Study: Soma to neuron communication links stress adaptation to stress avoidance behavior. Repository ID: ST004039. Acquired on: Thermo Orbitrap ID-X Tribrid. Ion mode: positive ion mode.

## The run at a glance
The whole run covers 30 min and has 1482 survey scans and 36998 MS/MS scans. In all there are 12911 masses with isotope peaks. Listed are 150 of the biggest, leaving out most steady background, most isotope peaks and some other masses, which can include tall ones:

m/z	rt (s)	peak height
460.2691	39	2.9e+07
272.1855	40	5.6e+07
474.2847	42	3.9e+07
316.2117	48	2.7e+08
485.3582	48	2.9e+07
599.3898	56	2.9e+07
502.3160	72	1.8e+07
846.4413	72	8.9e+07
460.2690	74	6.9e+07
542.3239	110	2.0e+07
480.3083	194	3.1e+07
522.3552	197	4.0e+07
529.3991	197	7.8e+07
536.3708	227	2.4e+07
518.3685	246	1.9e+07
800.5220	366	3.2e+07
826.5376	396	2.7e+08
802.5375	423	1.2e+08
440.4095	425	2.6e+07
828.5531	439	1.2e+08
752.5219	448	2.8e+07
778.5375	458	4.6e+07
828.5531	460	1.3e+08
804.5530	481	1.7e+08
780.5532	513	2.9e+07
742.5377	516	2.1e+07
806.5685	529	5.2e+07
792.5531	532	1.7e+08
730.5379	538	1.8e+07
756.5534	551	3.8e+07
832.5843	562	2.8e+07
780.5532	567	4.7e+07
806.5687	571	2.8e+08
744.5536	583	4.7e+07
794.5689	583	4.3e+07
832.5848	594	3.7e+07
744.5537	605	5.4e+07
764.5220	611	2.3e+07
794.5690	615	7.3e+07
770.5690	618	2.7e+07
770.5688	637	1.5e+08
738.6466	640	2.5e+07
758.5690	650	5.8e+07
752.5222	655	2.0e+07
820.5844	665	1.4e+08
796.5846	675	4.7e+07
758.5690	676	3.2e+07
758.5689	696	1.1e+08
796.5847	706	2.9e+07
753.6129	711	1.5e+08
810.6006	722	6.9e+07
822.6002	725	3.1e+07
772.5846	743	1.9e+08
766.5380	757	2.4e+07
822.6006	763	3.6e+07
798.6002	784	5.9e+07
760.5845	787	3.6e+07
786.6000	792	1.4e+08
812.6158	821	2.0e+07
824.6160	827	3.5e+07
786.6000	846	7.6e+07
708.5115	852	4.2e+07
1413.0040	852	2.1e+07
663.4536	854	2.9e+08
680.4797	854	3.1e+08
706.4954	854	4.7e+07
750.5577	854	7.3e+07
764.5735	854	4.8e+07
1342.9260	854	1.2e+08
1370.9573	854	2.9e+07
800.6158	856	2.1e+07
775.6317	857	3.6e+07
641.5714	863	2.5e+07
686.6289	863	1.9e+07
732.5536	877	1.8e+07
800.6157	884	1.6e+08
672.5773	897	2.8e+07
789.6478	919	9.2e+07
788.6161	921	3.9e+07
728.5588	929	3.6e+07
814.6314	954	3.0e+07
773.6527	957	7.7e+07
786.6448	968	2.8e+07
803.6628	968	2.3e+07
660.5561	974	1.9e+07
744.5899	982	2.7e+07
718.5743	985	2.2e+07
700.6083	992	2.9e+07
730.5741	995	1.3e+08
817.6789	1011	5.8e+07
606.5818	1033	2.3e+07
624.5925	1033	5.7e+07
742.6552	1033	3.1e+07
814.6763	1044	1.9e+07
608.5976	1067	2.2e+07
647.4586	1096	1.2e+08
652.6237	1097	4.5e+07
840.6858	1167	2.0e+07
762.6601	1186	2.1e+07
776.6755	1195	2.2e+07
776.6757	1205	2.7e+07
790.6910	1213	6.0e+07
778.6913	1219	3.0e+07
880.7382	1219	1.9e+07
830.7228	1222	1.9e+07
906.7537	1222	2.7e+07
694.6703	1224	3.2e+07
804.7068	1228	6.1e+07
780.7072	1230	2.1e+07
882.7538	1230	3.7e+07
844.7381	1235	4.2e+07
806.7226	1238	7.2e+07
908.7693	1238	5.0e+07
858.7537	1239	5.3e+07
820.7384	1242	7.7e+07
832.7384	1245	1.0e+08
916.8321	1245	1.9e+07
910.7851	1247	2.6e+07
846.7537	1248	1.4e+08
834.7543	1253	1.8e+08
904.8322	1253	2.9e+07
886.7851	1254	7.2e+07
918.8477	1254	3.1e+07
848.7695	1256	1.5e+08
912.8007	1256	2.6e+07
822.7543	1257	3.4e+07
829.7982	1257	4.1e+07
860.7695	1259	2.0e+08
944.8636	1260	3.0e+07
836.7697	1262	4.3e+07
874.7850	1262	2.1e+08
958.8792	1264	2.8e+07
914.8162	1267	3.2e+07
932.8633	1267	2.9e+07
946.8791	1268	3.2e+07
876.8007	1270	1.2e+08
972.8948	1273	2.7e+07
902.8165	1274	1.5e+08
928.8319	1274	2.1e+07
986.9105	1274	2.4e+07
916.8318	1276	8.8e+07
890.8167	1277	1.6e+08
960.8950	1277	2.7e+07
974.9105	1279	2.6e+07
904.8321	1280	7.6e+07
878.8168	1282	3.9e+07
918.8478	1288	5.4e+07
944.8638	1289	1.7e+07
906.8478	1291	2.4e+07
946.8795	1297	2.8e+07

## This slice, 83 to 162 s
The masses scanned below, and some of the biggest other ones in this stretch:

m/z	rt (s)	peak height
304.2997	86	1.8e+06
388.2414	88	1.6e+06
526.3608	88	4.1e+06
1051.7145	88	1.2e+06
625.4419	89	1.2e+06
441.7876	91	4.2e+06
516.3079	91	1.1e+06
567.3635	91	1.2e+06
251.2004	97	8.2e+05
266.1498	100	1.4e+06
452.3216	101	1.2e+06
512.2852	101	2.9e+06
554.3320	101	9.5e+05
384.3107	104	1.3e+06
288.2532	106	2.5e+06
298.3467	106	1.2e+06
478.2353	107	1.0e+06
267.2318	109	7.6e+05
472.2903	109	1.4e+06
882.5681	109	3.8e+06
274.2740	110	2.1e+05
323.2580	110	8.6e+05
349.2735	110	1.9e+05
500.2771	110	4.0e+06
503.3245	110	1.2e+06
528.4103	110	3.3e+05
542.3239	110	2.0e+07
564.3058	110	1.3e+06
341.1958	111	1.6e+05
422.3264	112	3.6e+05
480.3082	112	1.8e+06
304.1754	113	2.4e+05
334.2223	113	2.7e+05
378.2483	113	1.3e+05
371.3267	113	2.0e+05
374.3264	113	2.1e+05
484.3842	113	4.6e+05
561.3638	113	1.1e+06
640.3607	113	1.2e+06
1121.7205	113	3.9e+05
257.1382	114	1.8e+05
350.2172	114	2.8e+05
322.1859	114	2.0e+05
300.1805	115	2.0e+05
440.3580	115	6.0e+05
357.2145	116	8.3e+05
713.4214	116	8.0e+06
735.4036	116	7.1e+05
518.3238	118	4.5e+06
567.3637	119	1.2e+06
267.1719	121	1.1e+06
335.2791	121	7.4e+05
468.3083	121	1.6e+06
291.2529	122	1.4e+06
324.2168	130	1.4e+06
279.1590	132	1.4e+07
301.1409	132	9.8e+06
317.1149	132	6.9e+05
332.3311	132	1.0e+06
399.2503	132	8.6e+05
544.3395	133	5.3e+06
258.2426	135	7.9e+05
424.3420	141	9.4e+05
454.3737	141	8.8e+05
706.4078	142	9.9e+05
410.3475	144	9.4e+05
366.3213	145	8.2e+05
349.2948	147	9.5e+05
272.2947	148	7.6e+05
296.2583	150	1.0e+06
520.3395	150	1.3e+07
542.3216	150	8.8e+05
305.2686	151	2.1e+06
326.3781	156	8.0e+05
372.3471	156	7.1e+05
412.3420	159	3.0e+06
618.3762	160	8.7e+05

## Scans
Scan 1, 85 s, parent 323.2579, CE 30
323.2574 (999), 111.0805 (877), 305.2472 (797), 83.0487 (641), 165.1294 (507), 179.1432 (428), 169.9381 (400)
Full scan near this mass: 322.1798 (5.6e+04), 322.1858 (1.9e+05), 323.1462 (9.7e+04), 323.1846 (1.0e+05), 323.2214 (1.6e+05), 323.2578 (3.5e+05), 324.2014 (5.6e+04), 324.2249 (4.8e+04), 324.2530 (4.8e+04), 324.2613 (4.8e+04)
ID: Composition C20H35O3+; not identified further.
Chance of each structure for C20H34O3 [M+H]+: CCCCCc1oc(CCCCCCCCC(=O)O)c(C)c1C 0.43; 9-(5-heptylfuran-2-yl)nonanoic acid, CCCCCCCc1ccc(CCCCCCCCC(=O)O)o1 0.06; CCC12CCC(O1)C(C)(CCCC(C)C(=O)CC=C(C)C)OC2 0.05; not listed 0.46
Annotated peaks: 323.2574 C20H35O3+ (precursor); 305.2472 C20H33O2+ loss of H2O; 179.1432 C12H19O+; 111.0805 C7H11O+; 83.0487 C5H7O+

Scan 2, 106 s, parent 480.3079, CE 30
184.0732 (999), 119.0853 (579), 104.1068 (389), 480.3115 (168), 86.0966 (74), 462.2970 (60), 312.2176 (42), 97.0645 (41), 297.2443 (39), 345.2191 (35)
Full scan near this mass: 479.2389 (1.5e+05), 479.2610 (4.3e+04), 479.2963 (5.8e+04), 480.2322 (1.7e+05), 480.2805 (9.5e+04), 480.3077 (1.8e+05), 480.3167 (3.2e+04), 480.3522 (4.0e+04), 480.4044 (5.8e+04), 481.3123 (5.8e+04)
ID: Ion C23H47NO7P+, likely [M+H]+ of C23H46NO7P; structure open. Likely class: Glycerophospholipids. The spectrum may be mixed.
Annotated peaks: 480.3115 C23H47NO7P+ (precursor); 462.2970 C23H45NO6P+ loss of H2O; 184.0732 C5H15NO4P+; 119.0853 C9H11+; 104.1068 C5H14NO+; 97.0645 C6H9O+; 86.0966 C5H12N+

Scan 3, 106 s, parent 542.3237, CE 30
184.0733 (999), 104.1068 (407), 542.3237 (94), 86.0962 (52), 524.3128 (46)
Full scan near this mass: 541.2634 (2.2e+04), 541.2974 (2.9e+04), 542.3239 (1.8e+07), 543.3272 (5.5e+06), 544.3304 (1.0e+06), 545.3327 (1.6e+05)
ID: Lipid: LPC 20:5 (C28H48NO7P, [M+H]+).
Annotated peaks: 542.3237 C28H49NO7P+ (precursor); 524.3128 C28H47NO6P+ loss of H2O; 184.0733 C5H15NO4P+; 104.1068 C5H14NO+; 86.0962 C5H12N+

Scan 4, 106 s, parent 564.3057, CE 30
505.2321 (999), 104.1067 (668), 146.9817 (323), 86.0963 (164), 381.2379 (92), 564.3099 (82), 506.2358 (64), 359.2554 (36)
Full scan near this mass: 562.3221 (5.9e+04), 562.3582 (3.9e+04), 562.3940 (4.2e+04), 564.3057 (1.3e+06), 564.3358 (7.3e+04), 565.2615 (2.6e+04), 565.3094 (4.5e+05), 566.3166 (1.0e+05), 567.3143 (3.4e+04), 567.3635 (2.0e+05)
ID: Appears at about the same time as scan 3, and together they fit one molecule, C28H48NO7P, as [M+H]+ there and [M+Na]+ here. Probably LPC 20:5, C28H48NO7P, as [M+Na]+.
Annotated peaks: 564.3099 C28H48NNaO7P+ (precursor); 505.2321 C25H39NaO7P+ loss of C3H9N; 146.9817 C2H5NaO4P+; 104.1067 C5H14NO+; 86.0963 C5H12N+

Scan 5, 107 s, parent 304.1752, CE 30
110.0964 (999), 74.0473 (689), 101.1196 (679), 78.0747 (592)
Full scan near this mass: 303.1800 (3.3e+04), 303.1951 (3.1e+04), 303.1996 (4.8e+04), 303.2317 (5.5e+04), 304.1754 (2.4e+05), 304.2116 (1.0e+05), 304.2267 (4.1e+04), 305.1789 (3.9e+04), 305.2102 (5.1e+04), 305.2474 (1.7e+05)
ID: Tentative composition C14H26NO6+. This scan alone may not settle the call.
Annotated peaks: 110.0964 C7H12N+

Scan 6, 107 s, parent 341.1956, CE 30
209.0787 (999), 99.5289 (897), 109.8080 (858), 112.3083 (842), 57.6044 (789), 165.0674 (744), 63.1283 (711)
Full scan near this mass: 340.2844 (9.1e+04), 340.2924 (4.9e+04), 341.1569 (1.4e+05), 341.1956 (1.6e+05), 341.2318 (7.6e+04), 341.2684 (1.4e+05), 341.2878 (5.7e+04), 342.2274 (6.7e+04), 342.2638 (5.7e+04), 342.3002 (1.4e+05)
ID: Tentative composition C18H29O6+. This scan alone may not settle the call. Much of the strong signal is not assigned to this ion. The spectrum may be mixed.

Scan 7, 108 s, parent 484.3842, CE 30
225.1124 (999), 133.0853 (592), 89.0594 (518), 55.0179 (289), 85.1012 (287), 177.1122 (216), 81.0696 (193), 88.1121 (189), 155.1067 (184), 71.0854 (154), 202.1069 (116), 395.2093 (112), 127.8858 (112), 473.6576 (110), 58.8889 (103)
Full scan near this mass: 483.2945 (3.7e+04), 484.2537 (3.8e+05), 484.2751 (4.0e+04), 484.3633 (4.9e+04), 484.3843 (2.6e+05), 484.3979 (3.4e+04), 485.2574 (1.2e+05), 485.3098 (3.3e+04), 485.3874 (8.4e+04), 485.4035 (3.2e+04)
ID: Tentative composition C24H54NO8+. The spectrum may be mixed.
Chance of each structure for C24H50O8 [M+NH4]+: CCCCCCCCCCOCCOCCOCCOCCOCCOCCOCCO 0.46; not listed 0.54
Annotated peaks: 225.1124 C12H17O4+; 202.1069 C9H16NO4+; 177.1122 C8H17O4+; 155.1067 C9H15O2+; 133.0853 C6H13O3+; 89.0594 C4H9O2+; 85.1012 C6H13+; 81.0696 C6H9+; 71.0854 C5H11+; 55.0179 C3H3O+

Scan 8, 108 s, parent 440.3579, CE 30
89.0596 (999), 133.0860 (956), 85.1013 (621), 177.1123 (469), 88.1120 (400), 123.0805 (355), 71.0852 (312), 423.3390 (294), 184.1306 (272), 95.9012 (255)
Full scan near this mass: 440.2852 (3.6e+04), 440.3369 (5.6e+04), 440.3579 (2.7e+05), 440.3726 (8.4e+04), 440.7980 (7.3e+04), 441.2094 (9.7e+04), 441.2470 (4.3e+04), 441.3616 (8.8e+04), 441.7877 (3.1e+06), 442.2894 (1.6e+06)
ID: Tentative composition C22H50NO7+. The spectrum may be mixed.
Annotated peaks: 177.1123 C8H17O4+; 133.0860 C6H13O3+; 123.0805 C8H11O+; 89.0596 C4H9O2+; 85.1013 C6H13+; 71.0852 C5H11+

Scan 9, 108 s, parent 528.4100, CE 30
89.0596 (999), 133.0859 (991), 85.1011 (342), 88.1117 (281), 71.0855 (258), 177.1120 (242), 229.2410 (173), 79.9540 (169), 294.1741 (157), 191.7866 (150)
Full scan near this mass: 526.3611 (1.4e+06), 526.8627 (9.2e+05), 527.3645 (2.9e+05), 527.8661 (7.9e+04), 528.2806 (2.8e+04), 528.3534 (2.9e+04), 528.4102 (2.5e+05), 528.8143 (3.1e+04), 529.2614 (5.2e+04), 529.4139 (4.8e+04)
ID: Composition C26H58NO9+; not identified further. Likely class: Organooxygen compounds.
Annotated peaks: 177.1120 C8H17O4+; 133.0859 C6H13O3+; 89.0596 C4H9O2+; 85.1011 C6H13+; 71.0855 C5H11+

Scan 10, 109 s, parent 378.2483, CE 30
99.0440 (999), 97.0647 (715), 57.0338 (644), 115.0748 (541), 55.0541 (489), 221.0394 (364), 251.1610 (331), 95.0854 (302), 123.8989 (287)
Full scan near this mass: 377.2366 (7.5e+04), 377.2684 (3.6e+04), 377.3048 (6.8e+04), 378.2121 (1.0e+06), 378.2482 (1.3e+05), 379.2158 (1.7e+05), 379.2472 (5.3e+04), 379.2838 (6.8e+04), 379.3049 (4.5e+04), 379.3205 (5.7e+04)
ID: Ion C18H36NO7+, likely [M+NH4]+ of C18H32O7; structure open. This scan alone may not settle the call. The spectrum may be mixed.
Annotated peaks: 115.0748 C6H11O2+; 99.0440 C5H7O2+; 97.0647 C6H9O+; 95.0854 C7H11+; 57.0338 C3H5O+; 55.0541 C4H7+

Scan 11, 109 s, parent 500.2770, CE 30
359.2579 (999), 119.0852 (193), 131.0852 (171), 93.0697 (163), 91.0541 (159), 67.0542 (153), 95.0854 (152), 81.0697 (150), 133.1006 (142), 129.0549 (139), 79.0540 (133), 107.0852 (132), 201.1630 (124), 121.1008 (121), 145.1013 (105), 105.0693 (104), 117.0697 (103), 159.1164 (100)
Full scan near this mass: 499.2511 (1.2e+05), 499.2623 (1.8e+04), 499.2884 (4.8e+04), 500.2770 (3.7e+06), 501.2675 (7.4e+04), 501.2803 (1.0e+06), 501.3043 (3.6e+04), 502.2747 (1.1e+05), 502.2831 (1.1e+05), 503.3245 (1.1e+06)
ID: Lipid: LPE 20:5 (C25H42NO7P, [M+H]+).
Annotated peaks: 359.2579 C23H35O3+; 201.1630 C15H21+; 159.1164 C12H15+; 145.1013 C11H13+; 133.1006 C10H13+; 131.0852 C10H11+; 129.0549 C6H9O3+; 121.1008 C9H13+; 119.0852 C9H11+; 117.0697 C9H9+; 107.0852 C8H11+; 105.0693 C8H9+; 95.0854 C7H11+; 93.0697 C7H9+; 91.0541 C7H7+; 81.0697 C6H9+; 79.0540 C6H7+; 67.0542 C5H7+

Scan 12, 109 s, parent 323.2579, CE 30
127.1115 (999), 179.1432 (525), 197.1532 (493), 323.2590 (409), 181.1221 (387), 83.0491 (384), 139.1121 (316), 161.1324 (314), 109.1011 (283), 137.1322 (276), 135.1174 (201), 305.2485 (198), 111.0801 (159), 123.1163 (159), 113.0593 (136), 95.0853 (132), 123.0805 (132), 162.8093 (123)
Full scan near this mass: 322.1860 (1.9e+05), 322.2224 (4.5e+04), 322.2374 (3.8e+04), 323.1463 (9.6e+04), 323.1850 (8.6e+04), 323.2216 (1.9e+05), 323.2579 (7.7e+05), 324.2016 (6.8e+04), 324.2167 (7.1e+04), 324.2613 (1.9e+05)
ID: Composition C20H35O3+; not identified further.
Annotated peaks: 323.2590 C20H35O3+ (precursor); 197.1532 C12H21O2+; 181.1221 C11H17O2+; 179.1432 C12H19O+; 161.1324 C12H17+; 139.1121 C9H15O+; 137.1322 C10H17+; 135.1174 C10H15+; 127.1115 C8H15O+; 123.1163 C9H15+; 123.0805 C8H11O+; 113.0593 C6H9O2+; 111.0801 C7H11O+; 109.1011 C8H13+; 95.0853 C7H11+; 83.0491 C5H7O+

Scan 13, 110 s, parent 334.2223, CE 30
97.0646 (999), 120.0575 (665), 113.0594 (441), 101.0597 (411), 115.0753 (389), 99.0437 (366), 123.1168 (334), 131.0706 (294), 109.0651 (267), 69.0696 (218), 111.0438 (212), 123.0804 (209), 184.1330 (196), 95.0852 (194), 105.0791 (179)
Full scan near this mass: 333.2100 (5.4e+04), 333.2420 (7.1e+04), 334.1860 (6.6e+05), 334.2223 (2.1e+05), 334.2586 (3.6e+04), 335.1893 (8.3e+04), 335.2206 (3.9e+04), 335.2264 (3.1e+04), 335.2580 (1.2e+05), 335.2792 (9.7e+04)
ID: Ion C16H32NO6+, likely [M+NH4]+ of C16H28O6; structure open. The spectrum may be mixed.
Annotated peaks: 184.1330 C10H18NO2+; 131.0706 C6H11O3+; 123.1168 C9H15+; 123.0804 C8H11O+; 120.0575 C8H8O+•; 115.0753 C6H11O2+; 113.0594 C6H9O2+; 111.0438 C6H7O2+; 109.0651 C7H9O+; 101.0597 C5H9O2+; 99.0437 C5H7O2+; 97.0646 C6H9O+; 95.0852 C7H11+; 69.0696 C5H9+

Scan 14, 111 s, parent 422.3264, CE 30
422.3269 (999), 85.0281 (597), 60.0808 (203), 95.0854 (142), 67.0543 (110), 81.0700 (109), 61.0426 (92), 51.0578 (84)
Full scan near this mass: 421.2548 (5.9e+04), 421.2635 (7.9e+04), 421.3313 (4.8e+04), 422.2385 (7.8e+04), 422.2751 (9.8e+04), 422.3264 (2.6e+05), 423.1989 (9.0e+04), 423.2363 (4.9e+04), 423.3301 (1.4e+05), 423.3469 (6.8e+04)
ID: Composition C25H44NO4+; not identified further. Likely class: Fatty Acyls.
Annotated peaks: 422.3269 C25H44NO4+ (precursor); 95.0854 C7H11+; 85.0281 C4H5O2+; 81.0700 C6H9+; 67.0543 C5H7+; 60.0808 C3H10N+

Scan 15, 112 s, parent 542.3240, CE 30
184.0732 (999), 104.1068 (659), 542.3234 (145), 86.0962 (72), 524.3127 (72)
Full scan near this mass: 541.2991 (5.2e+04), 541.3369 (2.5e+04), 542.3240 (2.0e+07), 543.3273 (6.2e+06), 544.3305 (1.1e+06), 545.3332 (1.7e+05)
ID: [M+H]+ of LPC 20:5, C28H48NO7P (rule-based lipid annotation). The chain is known only by its carbons and double bonds.
Annotated peaks: 542.3234 C28H49NO7P+ (precursor); 524.3127 C28H47NO6P+ loss of H2O; 184.0732 C5H15NO4P+; 104.1068 C5H14NO+; 86.0962 C5H12N+

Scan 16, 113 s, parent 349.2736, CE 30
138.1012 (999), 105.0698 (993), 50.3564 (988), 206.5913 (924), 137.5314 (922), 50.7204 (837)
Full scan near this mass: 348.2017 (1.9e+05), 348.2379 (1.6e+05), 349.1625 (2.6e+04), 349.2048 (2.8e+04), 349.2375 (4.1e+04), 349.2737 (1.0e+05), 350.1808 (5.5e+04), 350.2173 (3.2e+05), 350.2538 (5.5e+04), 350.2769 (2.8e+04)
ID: Tentative composition C22H37O3+. This scan alone may not settle the call. Much of the strong signal is not assigned to this ion. The spectrum may be mixed.

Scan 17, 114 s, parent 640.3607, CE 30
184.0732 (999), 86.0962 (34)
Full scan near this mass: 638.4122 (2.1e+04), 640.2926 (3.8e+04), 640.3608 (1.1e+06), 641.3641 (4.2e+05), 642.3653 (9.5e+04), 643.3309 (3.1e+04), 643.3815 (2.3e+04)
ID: Tentative composition C33H55NO9P+.
Annotated peaks: 184.0732 C5H15NO4P+

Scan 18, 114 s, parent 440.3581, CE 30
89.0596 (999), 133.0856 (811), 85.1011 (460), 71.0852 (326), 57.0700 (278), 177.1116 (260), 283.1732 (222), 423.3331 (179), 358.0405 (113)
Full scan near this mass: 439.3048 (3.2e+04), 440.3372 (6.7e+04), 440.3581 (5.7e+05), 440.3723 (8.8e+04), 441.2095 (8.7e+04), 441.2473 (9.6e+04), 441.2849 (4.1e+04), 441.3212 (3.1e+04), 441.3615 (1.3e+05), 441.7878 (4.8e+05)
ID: [M+NH4]+ of C22H46O7; a weak lead is CCCCCCCCCCOCCOCCOCCOCCOCCOCCO or something close to it.
Annotated peaks: 177.1116 C8H17O4+; 133.0856 C6H13O3+; 89.0596 C4H9O2+; 85.1011 C6H13+; 71.0852 C5H11+; 57.0700 C4H9+

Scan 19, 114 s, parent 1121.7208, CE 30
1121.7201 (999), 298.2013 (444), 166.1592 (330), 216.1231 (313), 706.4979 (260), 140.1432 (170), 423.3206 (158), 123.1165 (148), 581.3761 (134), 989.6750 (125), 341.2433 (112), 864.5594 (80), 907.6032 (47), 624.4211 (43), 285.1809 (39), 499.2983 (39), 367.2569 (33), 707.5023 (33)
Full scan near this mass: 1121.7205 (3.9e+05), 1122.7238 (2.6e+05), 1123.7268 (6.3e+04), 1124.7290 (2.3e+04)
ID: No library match. Formula: undetermined. Neutral losses: C5H8O4 to 989.6750. Fragments with one fitting formula: 166.1592 C11H20N+, 140.1432 C9H18N+, 123.1165 C9H15+.

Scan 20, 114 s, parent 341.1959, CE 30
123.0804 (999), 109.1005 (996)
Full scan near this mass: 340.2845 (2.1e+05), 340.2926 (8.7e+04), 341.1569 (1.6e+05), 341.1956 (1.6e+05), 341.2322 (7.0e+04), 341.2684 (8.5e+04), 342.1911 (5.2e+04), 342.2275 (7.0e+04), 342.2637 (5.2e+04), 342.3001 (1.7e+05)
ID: Tentative composition C18H29O6+. This scan alone may not settle the call. The spectrum may be mixed.
Annotated peaks: 123.0804 C8H11O+; 109.1005 C8H13+

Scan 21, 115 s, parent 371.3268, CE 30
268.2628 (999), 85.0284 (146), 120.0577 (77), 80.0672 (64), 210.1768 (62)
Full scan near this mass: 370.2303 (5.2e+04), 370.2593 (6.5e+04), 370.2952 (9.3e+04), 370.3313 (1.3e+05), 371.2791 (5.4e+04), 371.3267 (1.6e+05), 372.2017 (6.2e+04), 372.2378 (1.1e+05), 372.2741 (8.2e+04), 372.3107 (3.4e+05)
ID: Composition C21H43N2O3+; not identified further.
Annotated peaks: 268.2628 C17H34NO+; 85.0284 C4H5O2+

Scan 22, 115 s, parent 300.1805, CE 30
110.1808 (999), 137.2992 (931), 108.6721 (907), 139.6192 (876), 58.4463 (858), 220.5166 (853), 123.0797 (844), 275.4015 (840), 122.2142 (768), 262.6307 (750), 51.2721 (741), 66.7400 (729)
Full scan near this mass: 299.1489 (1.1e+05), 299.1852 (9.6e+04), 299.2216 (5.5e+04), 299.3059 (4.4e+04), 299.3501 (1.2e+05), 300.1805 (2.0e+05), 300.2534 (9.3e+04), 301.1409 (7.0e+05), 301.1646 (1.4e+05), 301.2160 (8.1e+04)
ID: Tentative composition C15H26NO5+. This ion alone may not settle the call. Much of the strong signal is not assigned to this ion.

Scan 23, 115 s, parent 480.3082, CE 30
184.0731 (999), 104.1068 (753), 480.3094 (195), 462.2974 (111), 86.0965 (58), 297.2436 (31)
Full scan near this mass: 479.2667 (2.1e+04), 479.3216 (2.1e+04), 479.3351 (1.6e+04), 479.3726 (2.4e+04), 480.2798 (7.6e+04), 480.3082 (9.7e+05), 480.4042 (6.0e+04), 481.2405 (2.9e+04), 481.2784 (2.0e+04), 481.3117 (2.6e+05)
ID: Lipid: LPC 15:1 (C23H46NO7P, [M+H]+). The chain is known only by its carbons and double bonds.
Annotated peaks: 480.3094 C23H47NO7P+ (precursor); 462.2974 C23H45NO6P+ loss of H2O; 184.0731 C5H15NO4P+; 104.1068 C5H14NO+; 86.0965 C5H12N+

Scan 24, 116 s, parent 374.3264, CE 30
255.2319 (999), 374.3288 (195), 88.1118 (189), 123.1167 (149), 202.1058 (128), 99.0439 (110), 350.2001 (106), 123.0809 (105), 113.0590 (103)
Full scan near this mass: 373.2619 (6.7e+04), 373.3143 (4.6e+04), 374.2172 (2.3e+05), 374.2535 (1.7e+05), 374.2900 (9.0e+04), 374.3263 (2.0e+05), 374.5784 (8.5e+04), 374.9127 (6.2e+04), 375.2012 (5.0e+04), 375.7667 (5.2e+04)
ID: Tentative composition C21H44NO4+. The spectrum may be mixed.
Chance of each structure for C21H44NO4 [M]+: bis(2-hydroxyethyl)-methyl-(2-tetradecanoyloxyethyl)azanium, CCCCCCCCCCCCCC(=O)OCC[N+](C)(CCO)CCO 0.39; not listed 0.61
Annotated peaks: 374.3288 C21H44NO4+ (precursor); 255.2319 C16H31O2+; 123.1167 C9H15+; 123.0809 C8H11O+; 113.0590 C6H9O2+; 99.0439 C5H7O2+; 88.1118 C5H14N+

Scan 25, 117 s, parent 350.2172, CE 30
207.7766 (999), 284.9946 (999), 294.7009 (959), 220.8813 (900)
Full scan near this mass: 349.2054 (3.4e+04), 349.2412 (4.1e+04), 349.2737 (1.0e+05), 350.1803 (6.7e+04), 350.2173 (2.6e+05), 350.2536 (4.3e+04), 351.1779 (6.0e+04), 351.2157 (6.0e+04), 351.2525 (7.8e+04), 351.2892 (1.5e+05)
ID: Composition C16H32NO7+; not identified further. This scan alone may not settle the call. Much of the strong signal is not assigned to this ion.

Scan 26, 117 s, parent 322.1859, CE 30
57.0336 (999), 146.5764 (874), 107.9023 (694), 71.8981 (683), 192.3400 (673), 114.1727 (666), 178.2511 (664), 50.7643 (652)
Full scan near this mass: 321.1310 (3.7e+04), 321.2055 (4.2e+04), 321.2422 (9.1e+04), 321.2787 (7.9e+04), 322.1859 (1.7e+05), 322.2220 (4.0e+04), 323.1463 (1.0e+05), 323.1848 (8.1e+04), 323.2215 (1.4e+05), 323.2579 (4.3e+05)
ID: Tentative composition C14H28NO7+. This scan alone may not settle the call. Much of the strong signal is not assigned to this ion.

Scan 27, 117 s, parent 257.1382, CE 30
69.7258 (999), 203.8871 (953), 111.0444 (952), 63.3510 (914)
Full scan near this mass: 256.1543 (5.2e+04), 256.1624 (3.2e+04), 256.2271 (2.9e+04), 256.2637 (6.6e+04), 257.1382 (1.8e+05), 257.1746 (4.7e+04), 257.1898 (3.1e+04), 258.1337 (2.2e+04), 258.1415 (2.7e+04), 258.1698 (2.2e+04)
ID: Composition C13H21O5+; not identified further. This ion alone may not settle the call. Much of the strong signal is not assigned to this ion.

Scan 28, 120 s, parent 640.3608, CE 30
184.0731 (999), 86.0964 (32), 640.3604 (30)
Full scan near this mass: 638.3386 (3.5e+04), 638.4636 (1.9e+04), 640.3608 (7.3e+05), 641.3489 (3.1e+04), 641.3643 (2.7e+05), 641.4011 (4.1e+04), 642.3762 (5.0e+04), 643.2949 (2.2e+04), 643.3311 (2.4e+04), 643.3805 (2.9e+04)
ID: Tentative composition C33H55NO9P+.
Annotated peaks: 640.3604 C33H55NO9P+ (precursor); 184.0731 C5H15NO4P+

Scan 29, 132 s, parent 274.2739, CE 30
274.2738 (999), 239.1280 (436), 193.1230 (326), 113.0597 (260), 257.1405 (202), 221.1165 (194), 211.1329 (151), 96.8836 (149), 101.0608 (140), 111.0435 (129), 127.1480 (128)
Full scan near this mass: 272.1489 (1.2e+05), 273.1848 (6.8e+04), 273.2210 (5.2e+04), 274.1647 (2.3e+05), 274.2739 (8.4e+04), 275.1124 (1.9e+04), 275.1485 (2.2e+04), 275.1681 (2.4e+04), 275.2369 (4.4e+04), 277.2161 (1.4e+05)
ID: Tentative composition C16H36NO2+. The spectrum may be mixed.

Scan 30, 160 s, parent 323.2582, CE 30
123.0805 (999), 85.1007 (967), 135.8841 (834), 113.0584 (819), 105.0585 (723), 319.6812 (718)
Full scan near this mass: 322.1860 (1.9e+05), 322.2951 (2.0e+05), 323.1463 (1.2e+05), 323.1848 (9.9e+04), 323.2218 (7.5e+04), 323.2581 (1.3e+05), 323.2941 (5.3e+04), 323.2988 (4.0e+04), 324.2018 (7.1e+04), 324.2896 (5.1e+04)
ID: Composition C20H35O3+; not identified further. This scan alone may not settle the call. The spectrum may be mixed.

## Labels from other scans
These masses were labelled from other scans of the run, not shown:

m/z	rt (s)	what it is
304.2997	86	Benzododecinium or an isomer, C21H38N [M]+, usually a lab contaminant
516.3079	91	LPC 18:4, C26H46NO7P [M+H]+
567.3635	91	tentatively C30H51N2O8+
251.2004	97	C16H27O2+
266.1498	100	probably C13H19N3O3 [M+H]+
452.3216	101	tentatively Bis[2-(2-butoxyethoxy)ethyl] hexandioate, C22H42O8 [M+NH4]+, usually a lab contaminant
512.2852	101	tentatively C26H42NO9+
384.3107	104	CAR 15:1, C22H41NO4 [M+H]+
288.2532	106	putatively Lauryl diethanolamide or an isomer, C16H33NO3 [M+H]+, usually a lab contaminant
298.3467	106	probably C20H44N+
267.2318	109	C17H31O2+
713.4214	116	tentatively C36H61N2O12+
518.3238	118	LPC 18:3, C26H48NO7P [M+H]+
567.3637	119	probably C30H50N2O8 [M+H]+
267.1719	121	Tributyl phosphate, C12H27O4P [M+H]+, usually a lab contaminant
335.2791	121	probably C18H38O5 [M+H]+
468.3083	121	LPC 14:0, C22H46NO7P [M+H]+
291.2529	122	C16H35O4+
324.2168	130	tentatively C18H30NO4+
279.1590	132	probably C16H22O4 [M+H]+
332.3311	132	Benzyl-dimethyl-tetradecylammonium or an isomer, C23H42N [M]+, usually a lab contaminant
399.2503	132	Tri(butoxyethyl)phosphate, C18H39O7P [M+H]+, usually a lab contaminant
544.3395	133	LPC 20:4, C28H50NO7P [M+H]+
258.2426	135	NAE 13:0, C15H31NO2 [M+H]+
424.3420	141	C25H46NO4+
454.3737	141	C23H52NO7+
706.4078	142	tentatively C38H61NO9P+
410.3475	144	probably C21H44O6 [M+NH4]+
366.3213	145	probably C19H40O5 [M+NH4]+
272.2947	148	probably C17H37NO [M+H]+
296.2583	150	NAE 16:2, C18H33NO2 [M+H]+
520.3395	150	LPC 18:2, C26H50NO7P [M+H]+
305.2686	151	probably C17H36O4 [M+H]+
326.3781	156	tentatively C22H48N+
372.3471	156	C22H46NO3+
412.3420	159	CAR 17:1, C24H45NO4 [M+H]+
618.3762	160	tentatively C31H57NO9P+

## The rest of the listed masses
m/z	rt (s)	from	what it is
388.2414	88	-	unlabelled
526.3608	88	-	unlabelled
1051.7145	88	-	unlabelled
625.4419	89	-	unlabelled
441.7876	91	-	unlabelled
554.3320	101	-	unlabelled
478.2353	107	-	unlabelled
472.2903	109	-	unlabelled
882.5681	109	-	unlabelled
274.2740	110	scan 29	tentatively C16H36NO2+ (the spectrum may be mixed)
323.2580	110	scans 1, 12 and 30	C20H35O3+
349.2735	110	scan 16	tentatively C22H37O3+ (the spectrum may be mixed)
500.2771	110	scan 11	LPE 20:5, C25H42NO7P [M+H]+
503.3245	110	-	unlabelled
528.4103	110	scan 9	C26H58NO9+
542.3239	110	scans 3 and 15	LPC 20:5, C28H48NO7P [M+H]+
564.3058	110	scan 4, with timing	probably [M+Na]+ of the molecule that gives 542.3239 (LPC 20:5)
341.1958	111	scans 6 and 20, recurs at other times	tentatively C18H29O6+ (the spectrum may be mixed) (perhaps background, or a peak's tail)
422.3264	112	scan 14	C25H44NO4+
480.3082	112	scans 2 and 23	LPC 15:1, C23H46NO7P [M+H]+
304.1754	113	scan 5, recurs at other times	tentatively C14H26NO6+ (perhaps background, or a peak's tail)
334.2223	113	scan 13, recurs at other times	probably C16H28O6 [M+NH4]+ (the spectrum may be mixed) (perhaps background, or a peak's tail)
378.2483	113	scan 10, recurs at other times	probably C18H32O7 [M+NH4]+ (the spectrum may be mixed) (perhaps background, or a peak's tail)
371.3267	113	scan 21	C21H43N2O3+
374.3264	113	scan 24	tentatively C21H44NO4+ (the spectrum may be mixed)
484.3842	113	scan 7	tentatively C24H54NO8+ (the spectrum may be mixed)
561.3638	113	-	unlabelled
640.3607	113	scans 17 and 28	tentatively C33H55NO9P+
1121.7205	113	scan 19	unlabelled
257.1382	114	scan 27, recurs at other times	probably C13H21O5+ (the spectrum may be mixed) (perhaps background, or a peak's tail)
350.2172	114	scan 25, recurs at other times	probably C16H32NO7+ (the spectrum may be mixed) (perhaps background, or a peak's tail)
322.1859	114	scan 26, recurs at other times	tentatively C14H28NO7+ (the spectrum may be mixed) (perhaps background, or a peak's tail)
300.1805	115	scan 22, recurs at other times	tentatively C15H26NO5+ (the spectrum may be mixed) (perhaps background, or a peak's tail)
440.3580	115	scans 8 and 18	tentatively CCCCCCCCCCOCCOCCOCCOCCOCCOCCO or an isomer, C22H46O7 [M+NH4]+, usually a lab contaminant
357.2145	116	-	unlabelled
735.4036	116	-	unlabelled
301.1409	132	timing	probably [M+Na]+ of the molecule that gives 279.1590 (C16H22O4)
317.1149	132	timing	probably [M+K]+ of the molecule that gives 279.1590 (C16H22O4)
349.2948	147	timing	probably [M+H]+ of the molecule that gives 366.3213 (C19H40O5)
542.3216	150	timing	probably [M+Na]+ of the molecule that gives 520.3395 (LPC 18:2)

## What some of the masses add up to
- At 110 s, 2 masses probably come from one molecule, LPC 20:5 (C28H48NO7P): 542.3239 [M+H]+ and 564.3058 [M+Na]+.
- At 132 s, 3 masses probably come from one molecule, C16H22O4: 279.1590 [M+H]+, 301.1409 [M+Na]+ and 317.1149 [M+K]+.
- At 145 s, 2 masses probably come from one molecule, C19H40O5: 366.3213 [M+NH4]+ and 349.2948 [M+H]+.
- At 150 s, 2 masses probably come from one molecule, LPC 18:2 (C26H50NO7P): 520.3395 [M+H]+ and 542.3216 [M+Na]+.